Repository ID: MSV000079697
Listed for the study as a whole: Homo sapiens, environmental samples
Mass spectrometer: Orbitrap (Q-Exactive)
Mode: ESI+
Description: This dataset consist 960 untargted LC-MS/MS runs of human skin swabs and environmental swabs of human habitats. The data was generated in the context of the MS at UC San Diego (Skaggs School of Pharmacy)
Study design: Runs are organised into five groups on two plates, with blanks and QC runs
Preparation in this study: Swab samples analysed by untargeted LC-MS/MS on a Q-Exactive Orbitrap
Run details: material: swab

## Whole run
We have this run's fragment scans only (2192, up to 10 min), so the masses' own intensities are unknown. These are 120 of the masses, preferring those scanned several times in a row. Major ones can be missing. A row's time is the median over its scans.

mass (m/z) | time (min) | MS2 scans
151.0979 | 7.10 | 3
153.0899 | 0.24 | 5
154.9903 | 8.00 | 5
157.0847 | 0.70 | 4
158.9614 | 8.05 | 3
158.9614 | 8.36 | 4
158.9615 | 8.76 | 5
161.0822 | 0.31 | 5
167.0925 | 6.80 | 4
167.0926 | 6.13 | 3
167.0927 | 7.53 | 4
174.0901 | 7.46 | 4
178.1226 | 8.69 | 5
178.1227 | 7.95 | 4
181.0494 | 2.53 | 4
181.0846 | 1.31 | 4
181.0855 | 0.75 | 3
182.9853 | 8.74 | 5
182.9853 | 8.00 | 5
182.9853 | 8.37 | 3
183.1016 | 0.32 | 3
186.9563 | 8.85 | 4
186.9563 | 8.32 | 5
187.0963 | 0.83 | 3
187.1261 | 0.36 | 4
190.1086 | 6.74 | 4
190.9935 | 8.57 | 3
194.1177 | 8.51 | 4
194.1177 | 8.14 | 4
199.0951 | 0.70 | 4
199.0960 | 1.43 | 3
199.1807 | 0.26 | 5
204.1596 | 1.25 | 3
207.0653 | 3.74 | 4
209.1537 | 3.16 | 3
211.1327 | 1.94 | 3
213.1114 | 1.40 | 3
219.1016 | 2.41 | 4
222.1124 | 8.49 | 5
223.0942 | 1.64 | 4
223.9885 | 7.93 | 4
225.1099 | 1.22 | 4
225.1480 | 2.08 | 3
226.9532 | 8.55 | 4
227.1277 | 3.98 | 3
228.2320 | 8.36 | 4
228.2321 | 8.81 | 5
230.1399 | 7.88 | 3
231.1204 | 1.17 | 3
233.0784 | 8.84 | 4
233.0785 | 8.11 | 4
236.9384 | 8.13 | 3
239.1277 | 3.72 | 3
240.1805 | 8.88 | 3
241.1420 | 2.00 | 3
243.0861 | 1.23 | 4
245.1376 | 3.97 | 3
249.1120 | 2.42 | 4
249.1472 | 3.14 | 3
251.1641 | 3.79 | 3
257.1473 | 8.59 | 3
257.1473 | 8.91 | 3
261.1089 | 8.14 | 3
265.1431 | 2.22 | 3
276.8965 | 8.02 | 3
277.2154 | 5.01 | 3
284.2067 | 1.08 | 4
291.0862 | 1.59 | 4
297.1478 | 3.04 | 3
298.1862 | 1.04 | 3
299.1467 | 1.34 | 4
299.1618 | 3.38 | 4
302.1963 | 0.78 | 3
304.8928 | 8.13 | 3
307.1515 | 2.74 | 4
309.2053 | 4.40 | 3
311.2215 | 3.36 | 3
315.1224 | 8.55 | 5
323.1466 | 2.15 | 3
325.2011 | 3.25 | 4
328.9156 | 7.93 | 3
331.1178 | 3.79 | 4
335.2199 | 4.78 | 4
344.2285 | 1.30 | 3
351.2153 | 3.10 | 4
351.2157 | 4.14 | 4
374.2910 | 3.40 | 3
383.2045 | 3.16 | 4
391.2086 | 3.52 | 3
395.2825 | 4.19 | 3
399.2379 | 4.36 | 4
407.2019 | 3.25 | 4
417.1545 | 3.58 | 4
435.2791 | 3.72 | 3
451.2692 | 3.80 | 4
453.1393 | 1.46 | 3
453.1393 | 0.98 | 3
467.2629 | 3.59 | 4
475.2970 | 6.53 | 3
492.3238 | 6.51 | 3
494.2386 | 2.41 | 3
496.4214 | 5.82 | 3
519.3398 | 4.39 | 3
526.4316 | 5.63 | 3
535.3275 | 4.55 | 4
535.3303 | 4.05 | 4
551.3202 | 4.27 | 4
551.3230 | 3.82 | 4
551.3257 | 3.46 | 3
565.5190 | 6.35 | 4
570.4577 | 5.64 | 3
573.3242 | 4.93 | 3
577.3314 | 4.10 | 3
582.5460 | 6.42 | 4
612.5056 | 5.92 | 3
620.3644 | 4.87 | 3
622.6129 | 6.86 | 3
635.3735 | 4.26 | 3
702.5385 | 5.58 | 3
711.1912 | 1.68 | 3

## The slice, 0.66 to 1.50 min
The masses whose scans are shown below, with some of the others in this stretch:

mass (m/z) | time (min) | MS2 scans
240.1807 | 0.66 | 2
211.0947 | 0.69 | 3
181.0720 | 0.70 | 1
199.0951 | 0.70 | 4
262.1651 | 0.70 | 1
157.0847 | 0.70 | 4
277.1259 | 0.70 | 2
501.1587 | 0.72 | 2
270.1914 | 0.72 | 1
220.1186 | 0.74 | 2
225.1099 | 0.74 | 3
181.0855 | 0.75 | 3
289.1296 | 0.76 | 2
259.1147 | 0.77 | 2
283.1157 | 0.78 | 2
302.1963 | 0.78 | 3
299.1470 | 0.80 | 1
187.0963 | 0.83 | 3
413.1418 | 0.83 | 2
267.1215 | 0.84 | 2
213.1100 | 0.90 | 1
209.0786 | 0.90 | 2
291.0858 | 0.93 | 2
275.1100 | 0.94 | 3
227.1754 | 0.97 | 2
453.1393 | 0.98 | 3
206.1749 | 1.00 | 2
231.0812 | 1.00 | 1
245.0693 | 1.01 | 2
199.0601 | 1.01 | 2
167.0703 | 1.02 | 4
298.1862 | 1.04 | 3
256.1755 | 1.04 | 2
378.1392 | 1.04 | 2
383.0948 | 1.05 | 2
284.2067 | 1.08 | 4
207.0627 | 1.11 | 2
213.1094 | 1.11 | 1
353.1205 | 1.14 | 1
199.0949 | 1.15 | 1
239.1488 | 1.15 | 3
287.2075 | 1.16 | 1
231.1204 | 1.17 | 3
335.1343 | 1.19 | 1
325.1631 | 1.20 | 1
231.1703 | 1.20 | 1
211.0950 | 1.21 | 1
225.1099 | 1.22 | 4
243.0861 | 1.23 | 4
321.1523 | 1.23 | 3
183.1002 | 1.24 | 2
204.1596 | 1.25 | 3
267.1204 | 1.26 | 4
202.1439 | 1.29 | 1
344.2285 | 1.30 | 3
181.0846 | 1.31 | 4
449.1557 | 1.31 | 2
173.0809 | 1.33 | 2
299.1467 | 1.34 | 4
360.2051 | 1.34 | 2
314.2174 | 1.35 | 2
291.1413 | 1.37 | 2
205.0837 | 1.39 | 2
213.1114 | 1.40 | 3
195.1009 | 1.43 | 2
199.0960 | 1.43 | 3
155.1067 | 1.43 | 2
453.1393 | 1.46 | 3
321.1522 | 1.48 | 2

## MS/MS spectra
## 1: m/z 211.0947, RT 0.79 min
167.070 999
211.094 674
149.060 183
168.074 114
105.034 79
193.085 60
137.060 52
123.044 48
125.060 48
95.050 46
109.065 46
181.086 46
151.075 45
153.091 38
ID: Ion formula probably C9H16NaO4+. A better scan would help confirm this.

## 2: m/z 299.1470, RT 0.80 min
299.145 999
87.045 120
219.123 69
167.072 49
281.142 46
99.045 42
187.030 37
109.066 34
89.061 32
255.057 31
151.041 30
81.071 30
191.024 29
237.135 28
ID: Ion formula probably C13H24NaO6+. A better scan would help confirm this.

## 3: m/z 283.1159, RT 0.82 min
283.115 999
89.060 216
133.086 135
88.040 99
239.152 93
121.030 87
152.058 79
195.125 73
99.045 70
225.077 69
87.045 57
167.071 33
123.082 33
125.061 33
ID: Low-mass fragments fit 133.086 C6H13O3+, 89.060 C4H9O2+, 88.040 C3H6NO2+. Formula: undetermined. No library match.

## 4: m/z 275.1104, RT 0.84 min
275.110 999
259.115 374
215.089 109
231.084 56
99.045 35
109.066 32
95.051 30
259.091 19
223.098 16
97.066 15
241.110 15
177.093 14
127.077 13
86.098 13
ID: Ion formula probably C10H20NaO7+.

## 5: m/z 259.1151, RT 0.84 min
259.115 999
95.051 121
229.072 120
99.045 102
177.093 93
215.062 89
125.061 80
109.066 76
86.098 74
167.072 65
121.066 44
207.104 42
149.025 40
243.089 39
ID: Formula: undetermined. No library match.

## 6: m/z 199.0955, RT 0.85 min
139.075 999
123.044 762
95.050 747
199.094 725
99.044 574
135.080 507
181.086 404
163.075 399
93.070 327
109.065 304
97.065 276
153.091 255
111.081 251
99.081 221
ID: Mass differences fit H2O to 181.086, 2 H2O to 163.075, CH2O2 to 153.091, C2H4O2 to 139.075. Ranked ion formulas (unconfirmed): C10H15O4+ 0.90. Top candidate: [M+H]+ of C10H14O4. Assuming C10H15O4+: assigned ions: 181.086 C10H13O3+, 163.075 C10H11O2+, 153.091 C9H13O2+, 139.075 C8H11O2+, 123.044 C7H7O2+, 111.081 C7H11O+, 109.065 C7H9O+, 99.081 C6H11O+, 99.044 C5H7O2+, 97.065 C6H9O+, 95.050 C6H7O+, 93.070 C7H9+. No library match.

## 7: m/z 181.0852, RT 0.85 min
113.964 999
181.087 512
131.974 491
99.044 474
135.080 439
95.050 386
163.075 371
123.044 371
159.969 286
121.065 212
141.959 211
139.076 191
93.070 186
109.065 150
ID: Ion formula probably C10H13O3+.
Fragment ions: 93.070 = C7H9+ (loss of C3H4O3) | 95.050 = C6H7O+ (loss of C4H6O2) | 99.044 = C5H7O2+ (loss of C5H6O) | 109.065 = C7H9O+ (loss of C3H4O2) | 121.065 = C8H9O+ (loss of C2H4O2) | 123.044 = C7H7O2+ (loss of C3H6O) | 139.076 = C8H11O2+ (loss of C2H2O) | 163.075 = C10H11O2+ (loss of H2O) | 181.087 = C10H13O3+ precursor

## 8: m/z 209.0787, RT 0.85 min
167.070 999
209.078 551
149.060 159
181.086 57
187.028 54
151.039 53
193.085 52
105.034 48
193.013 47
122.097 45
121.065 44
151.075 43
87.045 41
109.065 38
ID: Ion formula probably C9H14NaO4+. A better scan would help confirm this.
Fragment ions: 87.045 = C4H7O2+ (loss of C5H7NaO2) | 105.034 = C7H5O+ | 121.065 = C8H9O+ | 149.060 = C9H9O2+ | 151.075 = C9H11O2+ | 167.070 = C9H11O3+ | 209.078 = C9H14NaO4+ precursor

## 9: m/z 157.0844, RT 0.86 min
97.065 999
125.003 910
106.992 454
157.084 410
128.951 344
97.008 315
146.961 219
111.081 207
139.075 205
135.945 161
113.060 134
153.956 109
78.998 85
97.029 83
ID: Low-mass fragments fit 113.060 C6H9O2+, 111.081 C7H11O+, 97.029 C5H5O2+. Formula: undetermined. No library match.

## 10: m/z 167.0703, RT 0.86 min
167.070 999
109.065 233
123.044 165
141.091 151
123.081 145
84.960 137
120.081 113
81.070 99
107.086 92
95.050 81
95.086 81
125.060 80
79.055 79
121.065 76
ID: Mass differences fit C2H2O to 125.060, CH2O2 to 121.065, C3H2O3 to 81.070. Low-mass fragments fit 125.060 C7H9O2+, 123.044 C7H7O2+, 121.065 C8H9O+, 109.065 C7H9O+, 107.086 C8H11+, 95.086 C7H11+, 95.050 C6H7O+, 81.070 C6H9+, 79.055 C6H7+. Formula: undetermined. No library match.

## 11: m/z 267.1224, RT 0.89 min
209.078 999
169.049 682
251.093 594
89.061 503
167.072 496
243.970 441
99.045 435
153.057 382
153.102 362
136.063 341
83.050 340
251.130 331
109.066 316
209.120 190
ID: Formula: undetermined. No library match.

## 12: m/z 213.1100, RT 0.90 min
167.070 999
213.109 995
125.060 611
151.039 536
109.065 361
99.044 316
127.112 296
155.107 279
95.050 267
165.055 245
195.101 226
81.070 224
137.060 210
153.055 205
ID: Ion formula probably C9H18NaO4+. This spectrum alone may not be enough to confirm it.

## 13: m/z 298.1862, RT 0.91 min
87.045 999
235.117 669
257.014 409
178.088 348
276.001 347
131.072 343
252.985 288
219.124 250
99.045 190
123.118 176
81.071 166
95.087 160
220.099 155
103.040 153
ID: Ion formula C12H28NO7+; adduct and structure open. A better scan would help confirm this.

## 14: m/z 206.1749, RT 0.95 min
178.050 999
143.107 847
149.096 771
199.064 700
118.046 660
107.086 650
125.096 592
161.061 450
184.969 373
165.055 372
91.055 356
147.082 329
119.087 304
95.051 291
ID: C10H24NO3+; most likely C10H20O3 as [M+NH4]+. No structure assigned. Much of the strong signal is not assigned to this ion.

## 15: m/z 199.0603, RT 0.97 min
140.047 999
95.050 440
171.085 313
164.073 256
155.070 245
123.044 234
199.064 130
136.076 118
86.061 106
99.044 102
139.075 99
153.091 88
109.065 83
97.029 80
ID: Tentatively Syringic acid, COc1cc(C(=O)O)cc(OC)c1O or a related isomer (C9H10O5, [M+H]+). Class: Benzene and substituted derivatives.
Fragment ions: 95.050 = C6H7O+ (loss of C3H4O4) | 97.029 = C5H5O2+ (loss of C4H6O3) | 99.044 = C5H7O2+ (loss of C4H4O3) | 109.065 = C7H9O+ (loss of C2H2O4) | 123.044 = C7H7O2+ (loss of C2H4O3) | 140.047 = C7H8O3+• | 155.070 = C8H11O3+ (loss of CO2)
Candidates for C9H10O5 [M+H]+, with the chance of each: Syringic acid, COc1cc(C(=O)O)cc(OC)c1O: 33% | 3-Hydroxy-4,5-dimethoxybenzoic acid, COc1cc(C(=O)O)cc(O)c1OC: 16% | other: 51%

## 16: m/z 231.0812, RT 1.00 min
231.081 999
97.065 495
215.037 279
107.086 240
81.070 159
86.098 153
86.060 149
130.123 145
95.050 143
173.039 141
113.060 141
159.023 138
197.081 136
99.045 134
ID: Low-mass fragments fit 113.060 C6H9O2+, 107.086 C8H11+, 99.045 C5H7O2+, 97.065 C6H9O+, 95.050 C6H7O+, 86.060 C4H8NO+, 81.070 C6H9+. Formula: undetermined. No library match.

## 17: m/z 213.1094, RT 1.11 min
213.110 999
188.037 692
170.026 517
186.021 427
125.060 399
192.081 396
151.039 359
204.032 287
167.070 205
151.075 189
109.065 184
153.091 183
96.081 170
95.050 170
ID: Ion formula probably C9H18NaO4+. Much of the strong signal is not assigned to this ion.

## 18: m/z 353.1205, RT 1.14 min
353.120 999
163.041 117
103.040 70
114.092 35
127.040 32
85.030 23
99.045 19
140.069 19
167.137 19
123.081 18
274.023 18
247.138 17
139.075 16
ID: Ion formula probably C15H22NaO8+. A better scan would help confirm this.

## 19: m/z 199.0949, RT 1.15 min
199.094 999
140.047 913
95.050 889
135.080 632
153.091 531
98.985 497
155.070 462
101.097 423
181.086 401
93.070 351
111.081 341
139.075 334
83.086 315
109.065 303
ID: Low-mass fragments fit 155.070 C8H11O3+, 111.081 C7H11O+, 109.065 C7H9O+, 101.097 C6H13O+, 83.086 C6H11+. Formula: undetermined. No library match.

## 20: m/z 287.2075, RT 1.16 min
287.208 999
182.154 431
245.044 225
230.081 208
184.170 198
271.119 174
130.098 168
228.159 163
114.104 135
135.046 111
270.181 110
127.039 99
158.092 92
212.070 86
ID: Ion formula probably C13H27N4O3+.
Fragment ions: 127.039 = C6H7O3+ (loss of C7H20N4) | 130.098 = C5H12N3O+ (loss of C8H15NO2) | 158.092 = C6H12N3O2+ (loss of C7H15NO) | 182.154 = C11H20NO+ (loss of C2H7N3O2) | 184.170 = C11H22NO+ (loss of C2H5N3O2) | 228.159 = C12H22NO3+ (loss of CH5N3) | 270.181 = C13H24N3O3+ (loss of NH3) | 287.208 = C13H27N4O3+ precursor

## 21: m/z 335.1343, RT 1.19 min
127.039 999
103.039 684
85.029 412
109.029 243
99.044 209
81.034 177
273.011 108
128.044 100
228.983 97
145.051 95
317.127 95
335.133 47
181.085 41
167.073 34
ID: C14H23O9+; most likely C14H22O9 as [M+H]+. No structure assigned.
Fragment ions: 81.034 = C5H5O+ | 85.029 = C4H5O2+ | 99.044 = C5H7O2+ | 103.039 = C4H7O3+ | 109.029 = C6H5O2+ | 127.039 = C6H7O3+ | 181.085 = C10H13O3+ (loss of C4H10O6) | 335.133 = C14H23O9+ precursor

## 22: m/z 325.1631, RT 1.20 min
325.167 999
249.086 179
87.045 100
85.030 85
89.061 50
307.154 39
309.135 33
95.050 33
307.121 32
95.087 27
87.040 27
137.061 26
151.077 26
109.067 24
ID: Mass differences fit H2O to 307.154. Formula: undetermined. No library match.

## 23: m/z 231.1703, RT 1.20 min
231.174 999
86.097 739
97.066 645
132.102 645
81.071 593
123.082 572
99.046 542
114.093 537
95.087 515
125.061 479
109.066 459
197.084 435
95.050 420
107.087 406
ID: C11H23N2O3+; most likely C11H22N2O3 as [M+H]+. No structure assigned.

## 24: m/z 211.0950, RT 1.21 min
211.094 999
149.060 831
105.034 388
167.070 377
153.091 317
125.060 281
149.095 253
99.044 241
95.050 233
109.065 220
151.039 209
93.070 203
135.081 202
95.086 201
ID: Ion formula probably C9H16NaO4+. This spectrum alone may not be enough to confirm it.

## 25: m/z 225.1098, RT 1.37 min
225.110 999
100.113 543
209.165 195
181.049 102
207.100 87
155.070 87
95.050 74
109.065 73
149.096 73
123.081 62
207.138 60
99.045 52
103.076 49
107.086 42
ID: Ion formula probably C10H18NaO4+.

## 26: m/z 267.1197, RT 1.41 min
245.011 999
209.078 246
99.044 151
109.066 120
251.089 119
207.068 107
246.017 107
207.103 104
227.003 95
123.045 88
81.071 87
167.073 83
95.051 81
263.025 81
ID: Low-mass fragments fit 99.044 C5H7O2+. Formula: undetermined. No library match.

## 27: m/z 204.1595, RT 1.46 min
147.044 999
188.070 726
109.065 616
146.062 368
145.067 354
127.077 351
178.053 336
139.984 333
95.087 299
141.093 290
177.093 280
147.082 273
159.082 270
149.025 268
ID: Ion formula probably C10H22NO3+. Much of the strong signal is not assigned to this ion.

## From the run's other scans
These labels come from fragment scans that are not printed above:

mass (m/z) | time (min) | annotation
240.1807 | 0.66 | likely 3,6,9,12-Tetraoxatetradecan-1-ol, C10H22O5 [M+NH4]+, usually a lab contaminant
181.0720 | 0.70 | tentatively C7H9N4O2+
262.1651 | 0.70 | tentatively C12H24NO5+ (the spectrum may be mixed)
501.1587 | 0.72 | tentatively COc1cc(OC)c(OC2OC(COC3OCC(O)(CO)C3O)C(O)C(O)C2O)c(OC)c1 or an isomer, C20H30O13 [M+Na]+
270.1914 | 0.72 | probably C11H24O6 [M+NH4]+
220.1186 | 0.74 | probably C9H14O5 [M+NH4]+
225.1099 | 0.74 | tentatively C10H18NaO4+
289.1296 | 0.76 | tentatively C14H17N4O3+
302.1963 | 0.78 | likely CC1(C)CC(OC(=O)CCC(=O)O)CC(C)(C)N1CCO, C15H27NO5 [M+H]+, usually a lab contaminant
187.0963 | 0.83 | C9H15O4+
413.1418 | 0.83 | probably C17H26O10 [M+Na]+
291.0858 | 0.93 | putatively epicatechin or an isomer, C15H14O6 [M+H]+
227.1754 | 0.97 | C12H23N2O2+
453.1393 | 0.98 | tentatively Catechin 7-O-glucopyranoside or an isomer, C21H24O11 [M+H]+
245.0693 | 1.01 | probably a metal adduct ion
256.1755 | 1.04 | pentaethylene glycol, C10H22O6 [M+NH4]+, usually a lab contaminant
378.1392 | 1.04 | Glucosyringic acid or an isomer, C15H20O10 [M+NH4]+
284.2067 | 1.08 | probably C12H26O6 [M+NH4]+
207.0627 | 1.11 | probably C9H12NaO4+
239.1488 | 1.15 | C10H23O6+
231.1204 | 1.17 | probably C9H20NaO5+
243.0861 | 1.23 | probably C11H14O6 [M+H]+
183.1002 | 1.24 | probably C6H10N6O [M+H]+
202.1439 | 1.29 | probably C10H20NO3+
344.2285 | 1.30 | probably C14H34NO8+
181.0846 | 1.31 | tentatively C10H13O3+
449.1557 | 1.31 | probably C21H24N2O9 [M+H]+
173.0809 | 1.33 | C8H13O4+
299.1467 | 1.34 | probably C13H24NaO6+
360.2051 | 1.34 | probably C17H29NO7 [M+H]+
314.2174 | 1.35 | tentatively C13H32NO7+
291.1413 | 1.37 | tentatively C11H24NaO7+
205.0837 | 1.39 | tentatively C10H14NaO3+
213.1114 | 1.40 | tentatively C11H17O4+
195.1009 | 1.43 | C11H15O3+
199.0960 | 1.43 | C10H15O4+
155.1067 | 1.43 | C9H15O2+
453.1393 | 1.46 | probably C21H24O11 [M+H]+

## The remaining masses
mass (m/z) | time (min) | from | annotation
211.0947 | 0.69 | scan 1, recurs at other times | tentatively C9H16NaO4+ (perhaps background, or a peak's tail)
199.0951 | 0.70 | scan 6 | no label
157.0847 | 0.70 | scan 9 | no label
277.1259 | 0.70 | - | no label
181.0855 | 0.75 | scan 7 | tentatively C10H13O3+
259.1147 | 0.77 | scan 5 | no label
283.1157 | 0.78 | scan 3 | no label
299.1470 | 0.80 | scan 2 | tentatively C13H24NaO6+
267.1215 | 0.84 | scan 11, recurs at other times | no label (perhaps background, or a peak's tail)
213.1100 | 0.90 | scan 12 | tentatively C9H18NaO4+
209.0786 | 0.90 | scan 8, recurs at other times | tentatively C9H14NaO4+ (perhaps background, or a peak's tail)
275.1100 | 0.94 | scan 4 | tentatively C10H20NaO7+
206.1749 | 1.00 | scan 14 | probably C10H20O3 [M+NH4]+ (the spectrum may be mixed)
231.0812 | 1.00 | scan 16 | no label
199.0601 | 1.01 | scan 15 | tentatively Syringic acid or an isomer, C9H10O5 [M+H]+
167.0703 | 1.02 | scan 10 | no label
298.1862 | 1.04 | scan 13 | probably C12H28NO7+
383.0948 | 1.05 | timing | probably [M+Na]+ of the molecule that gives 378.1392 (Glucosyringic acid or an isomer)
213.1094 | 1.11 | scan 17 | tentatively C9H18NaO4+ (the spectrum may be mixed)
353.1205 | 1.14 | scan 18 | tentatively C15H22NaO8+
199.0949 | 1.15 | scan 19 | no label
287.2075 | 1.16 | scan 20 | tentatively C13H27N4O3+
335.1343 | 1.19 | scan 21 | probably C14H22O9 [M+H]+
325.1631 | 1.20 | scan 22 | no label
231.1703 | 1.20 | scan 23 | probably C11H22N2O3 [M+H]+
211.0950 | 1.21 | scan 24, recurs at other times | tentatively C9H16NaO4+ (perhaps background, or a peak's tail)
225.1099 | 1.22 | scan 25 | tentatively C10H18NaO4+
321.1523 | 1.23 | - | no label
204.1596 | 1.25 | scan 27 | tentatively C10H22NO3+ (the spectrum may be mixed)
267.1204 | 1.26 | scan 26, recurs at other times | no label (perhaps background, or a peak's tail)
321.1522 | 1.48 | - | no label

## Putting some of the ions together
- At 1.04 min, 2 masses probably come from one molecule, Glucosyringic acid or an isomer (C15H20O10): 378.1392 [M+NH4]+ and 383.0948 [M+Na]+.